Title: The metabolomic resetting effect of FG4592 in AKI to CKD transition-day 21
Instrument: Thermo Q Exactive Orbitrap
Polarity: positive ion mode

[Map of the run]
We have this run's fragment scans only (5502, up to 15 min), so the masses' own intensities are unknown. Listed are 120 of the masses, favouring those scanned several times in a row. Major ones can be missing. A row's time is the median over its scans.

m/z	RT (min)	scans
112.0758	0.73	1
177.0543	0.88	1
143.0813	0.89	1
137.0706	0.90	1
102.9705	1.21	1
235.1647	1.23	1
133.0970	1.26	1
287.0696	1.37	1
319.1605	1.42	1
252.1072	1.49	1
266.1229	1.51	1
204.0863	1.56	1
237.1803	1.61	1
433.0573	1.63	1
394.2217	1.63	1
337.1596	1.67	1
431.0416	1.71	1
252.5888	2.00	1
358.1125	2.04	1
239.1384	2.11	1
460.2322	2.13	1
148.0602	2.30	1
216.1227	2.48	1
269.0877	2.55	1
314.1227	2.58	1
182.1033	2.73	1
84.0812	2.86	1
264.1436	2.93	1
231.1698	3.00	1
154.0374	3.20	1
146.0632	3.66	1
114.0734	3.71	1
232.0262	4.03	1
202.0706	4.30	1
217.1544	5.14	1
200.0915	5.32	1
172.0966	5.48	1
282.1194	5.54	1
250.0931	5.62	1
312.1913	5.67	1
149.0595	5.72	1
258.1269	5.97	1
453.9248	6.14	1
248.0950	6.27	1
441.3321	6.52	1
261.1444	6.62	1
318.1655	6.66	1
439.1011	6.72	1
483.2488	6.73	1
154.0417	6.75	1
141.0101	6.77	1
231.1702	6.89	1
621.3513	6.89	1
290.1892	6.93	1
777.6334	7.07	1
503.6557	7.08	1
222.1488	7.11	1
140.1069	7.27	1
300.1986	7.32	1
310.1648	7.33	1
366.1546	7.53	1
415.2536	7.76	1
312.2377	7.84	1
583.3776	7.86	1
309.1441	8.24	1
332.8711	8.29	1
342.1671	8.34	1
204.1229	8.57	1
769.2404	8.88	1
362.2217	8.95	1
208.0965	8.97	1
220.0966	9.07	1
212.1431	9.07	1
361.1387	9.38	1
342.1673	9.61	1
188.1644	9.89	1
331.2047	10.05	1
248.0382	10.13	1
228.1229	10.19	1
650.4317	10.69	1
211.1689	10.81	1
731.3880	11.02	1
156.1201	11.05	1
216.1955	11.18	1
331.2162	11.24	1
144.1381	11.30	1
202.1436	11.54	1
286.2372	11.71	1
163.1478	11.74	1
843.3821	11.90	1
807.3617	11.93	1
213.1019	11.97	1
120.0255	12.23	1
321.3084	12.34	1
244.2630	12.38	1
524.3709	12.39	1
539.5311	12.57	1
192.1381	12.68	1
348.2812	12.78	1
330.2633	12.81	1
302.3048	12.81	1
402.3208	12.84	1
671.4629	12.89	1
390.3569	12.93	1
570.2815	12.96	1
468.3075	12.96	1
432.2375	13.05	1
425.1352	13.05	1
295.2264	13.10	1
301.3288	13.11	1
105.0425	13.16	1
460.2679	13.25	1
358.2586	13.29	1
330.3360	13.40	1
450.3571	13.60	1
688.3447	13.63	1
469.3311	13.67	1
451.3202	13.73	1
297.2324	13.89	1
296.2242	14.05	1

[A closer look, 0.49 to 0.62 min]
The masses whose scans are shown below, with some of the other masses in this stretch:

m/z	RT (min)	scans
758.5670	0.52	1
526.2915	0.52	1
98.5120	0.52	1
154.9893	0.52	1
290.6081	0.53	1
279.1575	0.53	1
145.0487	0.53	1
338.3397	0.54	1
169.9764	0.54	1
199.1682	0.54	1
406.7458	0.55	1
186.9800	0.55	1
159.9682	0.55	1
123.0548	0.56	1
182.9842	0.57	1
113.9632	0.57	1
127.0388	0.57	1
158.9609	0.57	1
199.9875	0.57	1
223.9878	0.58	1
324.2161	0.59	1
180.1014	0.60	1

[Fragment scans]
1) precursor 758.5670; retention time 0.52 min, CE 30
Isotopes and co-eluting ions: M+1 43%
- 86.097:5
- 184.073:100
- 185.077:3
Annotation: phosphatidylcholine; PC 34:2; C42H80NO8P; [M+H]+. Only the total of carbons and double bonds is known.
Peak assignments:
  m/z 86.097 C5H12N+
  m/z 184.073 C5H15NO4P+

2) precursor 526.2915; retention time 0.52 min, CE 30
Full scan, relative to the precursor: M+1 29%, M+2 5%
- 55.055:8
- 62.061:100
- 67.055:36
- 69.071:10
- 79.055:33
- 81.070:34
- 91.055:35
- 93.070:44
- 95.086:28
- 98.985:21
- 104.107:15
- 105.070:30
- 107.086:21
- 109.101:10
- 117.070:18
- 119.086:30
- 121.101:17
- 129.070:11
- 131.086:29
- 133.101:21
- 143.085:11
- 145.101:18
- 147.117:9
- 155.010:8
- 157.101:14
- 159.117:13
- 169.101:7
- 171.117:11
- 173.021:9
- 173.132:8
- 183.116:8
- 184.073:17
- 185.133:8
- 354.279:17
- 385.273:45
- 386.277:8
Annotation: Ion formula C27H45NO7P+; adduct and structure open. Confidence 1.00. Likely class: Glycerophospholipids.
Peak assignments:
  m/z 55.055 C4H7+
  m/z 62.061 C2H8NO+
  m/z 67.055 C5H7+
  m/z 69.071 C5H9+
  m/z 79.055 C6H7+
  m/z 81.070 C6H9+
  m/z 91.055 C7H7+
  m/z 93.070 C7H9+
  m/z 95.086 C7H11+
  m/z 98.985 H4O4P+
  m/z 104.107 C5H14NO+
  m/z 105.070 C8H9+
  m/z 107.086 C8H11+
  m/z 109.101 C8H13+
  m/z 117.070 C9H9+
  m/z 119.086 C9H11+
  m/z 121.101 C9H13+
  m/z 129.070 C10H9+
  m/z 131.086 C10H11+
  m/z 133.101 C10H13+
  m/z 143.085 C11H11+
  m/z 145.101 C11H13+
  m/z 147.117 C11H15+
  m/z 155.010 C3H8O5P+
  m/z 157.101 C12H13+
  m/z 159.117 C12H15+
  m/z 169.101 C13H13+
  m/z 171.117 C13H15+
  m/z 173.021 C3H10O6P+
  m/z 173.132 C13H17+
  m/z 183.116 C14H15+
  m/z 184.073 C5H15NO4P+
  m/z 185.133 C14H17+
  m/z 385.273 C25H37O3+ (C2H8NO4P lost)

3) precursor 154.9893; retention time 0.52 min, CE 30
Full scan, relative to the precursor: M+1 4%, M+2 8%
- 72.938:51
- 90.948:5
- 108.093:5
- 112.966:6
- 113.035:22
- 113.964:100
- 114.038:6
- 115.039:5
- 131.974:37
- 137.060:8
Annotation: Likely inorganic or metal-containing ion. Confidence 0.80.

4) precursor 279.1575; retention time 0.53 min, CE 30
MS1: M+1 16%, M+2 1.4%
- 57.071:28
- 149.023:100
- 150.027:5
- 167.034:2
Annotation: [M+H]+ of C16H22O4; a weak lead is Dibutyl phthalate, CCCCOC(=O)c1ccccc1C(=O)OCCCC or something close to it. Confidence 0.55. Likely class: Benzene and substituted derivatives.
Peak assignments:
  m/z 57.071 C4H9+
  m/z 149.023 C8H5O3+ (C8H18O lost)

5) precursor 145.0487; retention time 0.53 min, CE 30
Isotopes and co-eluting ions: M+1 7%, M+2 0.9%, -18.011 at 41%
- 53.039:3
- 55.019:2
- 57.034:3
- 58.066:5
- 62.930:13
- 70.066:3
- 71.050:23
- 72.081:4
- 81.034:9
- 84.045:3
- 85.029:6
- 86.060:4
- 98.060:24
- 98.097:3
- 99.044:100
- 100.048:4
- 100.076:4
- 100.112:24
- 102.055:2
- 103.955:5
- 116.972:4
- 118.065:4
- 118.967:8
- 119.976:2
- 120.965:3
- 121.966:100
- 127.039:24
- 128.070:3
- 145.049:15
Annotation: Ion formula C6H9O4+; adduct and structure open.

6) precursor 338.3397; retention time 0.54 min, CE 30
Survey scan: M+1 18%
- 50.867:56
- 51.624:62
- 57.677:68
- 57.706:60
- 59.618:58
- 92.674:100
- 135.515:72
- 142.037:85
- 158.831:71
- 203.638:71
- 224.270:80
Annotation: Tentative composition C22H44NO+. A better scan would help confirm this. Much of the strong signal is not assigned to this ion.

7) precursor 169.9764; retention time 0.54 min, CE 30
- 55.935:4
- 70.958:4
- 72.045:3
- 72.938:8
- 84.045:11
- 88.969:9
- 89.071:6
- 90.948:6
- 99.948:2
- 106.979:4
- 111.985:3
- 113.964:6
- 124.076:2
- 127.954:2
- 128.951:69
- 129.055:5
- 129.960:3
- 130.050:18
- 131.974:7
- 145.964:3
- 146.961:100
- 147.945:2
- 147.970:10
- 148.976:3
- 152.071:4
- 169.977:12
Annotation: Reads as iron adduct ion (FeC4H6N2O2+). Confidence 0.97.

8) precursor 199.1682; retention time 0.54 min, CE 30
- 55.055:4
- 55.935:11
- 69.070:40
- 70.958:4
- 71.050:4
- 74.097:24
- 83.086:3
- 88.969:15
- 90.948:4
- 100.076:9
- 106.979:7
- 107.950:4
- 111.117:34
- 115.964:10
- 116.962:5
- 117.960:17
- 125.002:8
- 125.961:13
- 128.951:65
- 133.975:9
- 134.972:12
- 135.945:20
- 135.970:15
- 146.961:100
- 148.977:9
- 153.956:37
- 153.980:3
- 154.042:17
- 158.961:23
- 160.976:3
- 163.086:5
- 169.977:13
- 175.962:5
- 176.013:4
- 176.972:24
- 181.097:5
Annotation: Ion formula C12H23O2+; adduct and structure open. Much of the strong signal is not assigned to this ion.

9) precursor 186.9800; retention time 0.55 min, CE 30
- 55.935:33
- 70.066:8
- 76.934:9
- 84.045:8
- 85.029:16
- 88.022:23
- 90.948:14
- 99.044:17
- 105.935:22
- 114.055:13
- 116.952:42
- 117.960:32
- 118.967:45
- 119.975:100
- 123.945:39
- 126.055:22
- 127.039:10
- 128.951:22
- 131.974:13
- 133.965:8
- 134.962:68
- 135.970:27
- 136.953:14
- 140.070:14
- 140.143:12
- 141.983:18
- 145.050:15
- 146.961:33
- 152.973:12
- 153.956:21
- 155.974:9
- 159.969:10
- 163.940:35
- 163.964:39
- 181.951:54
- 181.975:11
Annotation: Likely inorganic or metal-containing ion. Confidence 0.80.

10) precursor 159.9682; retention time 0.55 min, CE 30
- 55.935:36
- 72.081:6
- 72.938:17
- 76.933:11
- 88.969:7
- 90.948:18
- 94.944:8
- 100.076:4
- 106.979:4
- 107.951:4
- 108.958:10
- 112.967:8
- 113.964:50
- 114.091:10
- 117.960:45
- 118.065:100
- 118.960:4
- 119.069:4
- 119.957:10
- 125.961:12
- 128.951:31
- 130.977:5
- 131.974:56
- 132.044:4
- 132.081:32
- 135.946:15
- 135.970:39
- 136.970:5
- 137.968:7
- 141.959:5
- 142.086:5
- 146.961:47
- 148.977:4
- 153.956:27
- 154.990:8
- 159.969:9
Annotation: Likely inorganic or metal-containing ion. Confidence 0.65.

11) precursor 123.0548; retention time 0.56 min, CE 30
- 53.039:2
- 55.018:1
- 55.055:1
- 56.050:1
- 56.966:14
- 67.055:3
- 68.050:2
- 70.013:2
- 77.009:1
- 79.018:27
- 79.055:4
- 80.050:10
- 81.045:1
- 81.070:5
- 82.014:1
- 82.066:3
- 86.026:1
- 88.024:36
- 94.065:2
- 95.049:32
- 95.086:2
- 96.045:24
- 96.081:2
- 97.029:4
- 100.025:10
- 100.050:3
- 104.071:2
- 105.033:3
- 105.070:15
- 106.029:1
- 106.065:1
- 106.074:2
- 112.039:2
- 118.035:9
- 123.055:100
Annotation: Ion formula C6H7N2O+; adduct and structure open.

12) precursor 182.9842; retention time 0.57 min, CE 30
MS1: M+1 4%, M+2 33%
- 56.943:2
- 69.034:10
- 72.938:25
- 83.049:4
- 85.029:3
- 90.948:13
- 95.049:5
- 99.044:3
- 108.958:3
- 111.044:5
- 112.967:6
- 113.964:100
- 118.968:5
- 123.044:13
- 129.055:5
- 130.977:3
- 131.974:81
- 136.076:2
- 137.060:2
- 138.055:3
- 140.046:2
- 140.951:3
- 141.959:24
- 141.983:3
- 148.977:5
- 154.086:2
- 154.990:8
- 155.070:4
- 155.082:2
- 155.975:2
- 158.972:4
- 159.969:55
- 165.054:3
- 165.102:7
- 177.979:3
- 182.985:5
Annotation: Likely inorganic or metal-containing ion. Confidence 0.80.

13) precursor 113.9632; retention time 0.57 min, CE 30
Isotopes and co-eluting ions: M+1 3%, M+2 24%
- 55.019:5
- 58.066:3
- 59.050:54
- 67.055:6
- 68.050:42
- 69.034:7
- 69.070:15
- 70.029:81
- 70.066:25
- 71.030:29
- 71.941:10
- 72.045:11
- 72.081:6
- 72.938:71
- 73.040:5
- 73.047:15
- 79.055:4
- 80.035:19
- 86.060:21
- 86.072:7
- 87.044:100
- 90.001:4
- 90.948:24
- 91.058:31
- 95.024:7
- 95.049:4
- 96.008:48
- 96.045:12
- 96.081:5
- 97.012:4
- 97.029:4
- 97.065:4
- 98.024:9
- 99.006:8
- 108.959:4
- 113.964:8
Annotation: No confident match or formula.

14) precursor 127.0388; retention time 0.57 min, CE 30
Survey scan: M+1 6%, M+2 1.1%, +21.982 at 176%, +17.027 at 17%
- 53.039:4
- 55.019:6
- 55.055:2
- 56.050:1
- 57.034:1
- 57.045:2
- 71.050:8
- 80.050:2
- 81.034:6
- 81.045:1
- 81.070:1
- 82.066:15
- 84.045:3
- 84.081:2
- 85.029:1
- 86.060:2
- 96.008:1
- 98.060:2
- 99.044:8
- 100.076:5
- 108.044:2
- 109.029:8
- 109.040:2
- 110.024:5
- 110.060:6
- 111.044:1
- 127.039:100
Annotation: Mass differences fit H2O to 109.029, CO to 99.044, CH2O2 to 81.034, C2H2O3 to 53.039. By mass alone: 111.044 C6H7O2+, 109.029 C6H5O2+, 99.044 C5H7O2+, 85.029 C4H5O2+, 81.045 C4H5N2+, 81.034 C5H5O+, 71.050 C4H7O+, 57.045 C2H5N2+, 57.034 C3H5O+, 55.055 C4H7+.

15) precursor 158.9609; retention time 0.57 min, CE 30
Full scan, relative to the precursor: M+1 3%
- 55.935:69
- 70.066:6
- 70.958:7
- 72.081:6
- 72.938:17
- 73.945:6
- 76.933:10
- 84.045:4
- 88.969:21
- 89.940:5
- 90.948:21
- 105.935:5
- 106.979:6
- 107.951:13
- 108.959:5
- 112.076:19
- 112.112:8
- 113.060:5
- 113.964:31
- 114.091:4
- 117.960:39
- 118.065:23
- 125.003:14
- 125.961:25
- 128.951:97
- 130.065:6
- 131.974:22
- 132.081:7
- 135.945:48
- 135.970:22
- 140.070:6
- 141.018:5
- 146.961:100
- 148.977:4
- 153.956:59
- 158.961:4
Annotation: Likely inorganic or metal-containing ion. Confidence 0.80.

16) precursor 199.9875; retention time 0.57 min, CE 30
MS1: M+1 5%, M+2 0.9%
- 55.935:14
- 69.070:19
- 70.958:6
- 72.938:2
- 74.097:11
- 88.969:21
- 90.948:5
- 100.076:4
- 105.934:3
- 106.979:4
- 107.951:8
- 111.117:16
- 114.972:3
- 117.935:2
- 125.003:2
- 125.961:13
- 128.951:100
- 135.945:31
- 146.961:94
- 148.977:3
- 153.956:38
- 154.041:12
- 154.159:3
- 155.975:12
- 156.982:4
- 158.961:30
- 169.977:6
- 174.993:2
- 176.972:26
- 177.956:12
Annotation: Likely inorganic or metal-containing ion. Confidence 0.80.

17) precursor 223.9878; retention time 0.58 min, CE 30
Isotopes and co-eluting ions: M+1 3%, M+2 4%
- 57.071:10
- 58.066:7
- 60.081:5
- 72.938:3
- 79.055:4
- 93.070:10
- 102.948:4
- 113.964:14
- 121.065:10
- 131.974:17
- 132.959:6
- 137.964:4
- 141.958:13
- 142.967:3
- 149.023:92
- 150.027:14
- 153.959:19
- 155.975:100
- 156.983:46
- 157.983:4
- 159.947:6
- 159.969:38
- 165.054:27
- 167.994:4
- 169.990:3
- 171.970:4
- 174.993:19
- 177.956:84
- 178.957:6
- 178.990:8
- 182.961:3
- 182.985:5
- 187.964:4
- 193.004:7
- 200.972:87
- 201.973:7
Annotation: Likely inorganic or metal-containing ion. Confidence 0.80.

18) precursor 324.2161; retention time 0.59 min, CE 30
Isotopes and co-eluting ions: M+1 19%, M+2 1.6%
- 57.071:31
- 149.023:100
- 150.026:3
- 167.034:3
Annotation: C18H30NO4+; most likely C18H26O4 as [M+NH4]+. No structure assigned. Confidence 0.96. Likely class: Benzene and substituted derivatives.
Peak assignments:
  m/z 57.071 C4H9+
  m/z 149.023 C8H5O3+

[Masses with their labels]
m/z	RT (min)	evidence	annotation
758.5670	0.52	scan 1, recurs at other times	PC 34:2, C42H80NO8P [M+H]+ (perhaps background, or a peak's tail)
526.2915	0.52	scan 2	C27H45NO7P+
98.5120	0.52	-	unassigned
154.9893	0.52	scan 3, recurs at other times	probably an inorganic or metal-containing ion (perhaps background, or a peak's tail)
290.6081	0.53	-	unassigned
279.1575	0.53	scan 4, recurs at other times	tentatively Dibutyl phthalate or an isomer, C16H22O4 [M+H]+, usually a lab contaminant (perhaps background, or a peak's tail)
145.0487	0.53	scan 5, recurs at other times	probably C6H9O4+ (perhaps background, or a peak's tail)
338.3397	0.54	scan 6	tentatively C22H44NO+ (the spectrum may be mixed)
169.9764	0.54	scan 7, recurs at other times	probably an iron adduct ion (perhaps background, or a peak's tail)
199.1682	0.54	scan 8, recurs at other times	probably C12H23O2+ (the spectrum may be mixed) (perhaps background, or a peak's tail)
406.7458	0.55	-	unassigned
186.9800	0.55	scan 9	probably an inorganic or metal-containing ion
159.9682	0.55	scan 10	probably an inorganic or metal-containing ion
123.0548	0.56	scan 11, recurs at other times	probably C6H7N2O+ (perhaps background, or a peak's tail)
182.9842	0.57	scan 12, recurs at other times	probably an inorganic or metal-containing ion (perhaps background, or a peak's tail)
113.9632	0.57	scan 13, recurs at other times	unassigned (perhaps background, or a peak's tail)
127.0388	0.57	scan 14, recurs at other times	unassigned (perhaps background, or a peak's tail)
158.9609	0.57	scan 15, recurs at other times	probably an inorganic or metal-containing ion (perhaps background, or a peak's tail)
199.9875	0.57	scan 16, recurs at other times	probably an inorganic or metal-containing ion (perhaps background, or a peak's tail)
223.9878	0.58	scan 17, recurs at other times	probably an inorganic or metal-containing ion (perhaps background, or a peak's tail)
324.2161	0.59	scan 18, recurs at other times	probably C18H26O4 [M+NH4]+ (perhaps background, or a peak's tail)
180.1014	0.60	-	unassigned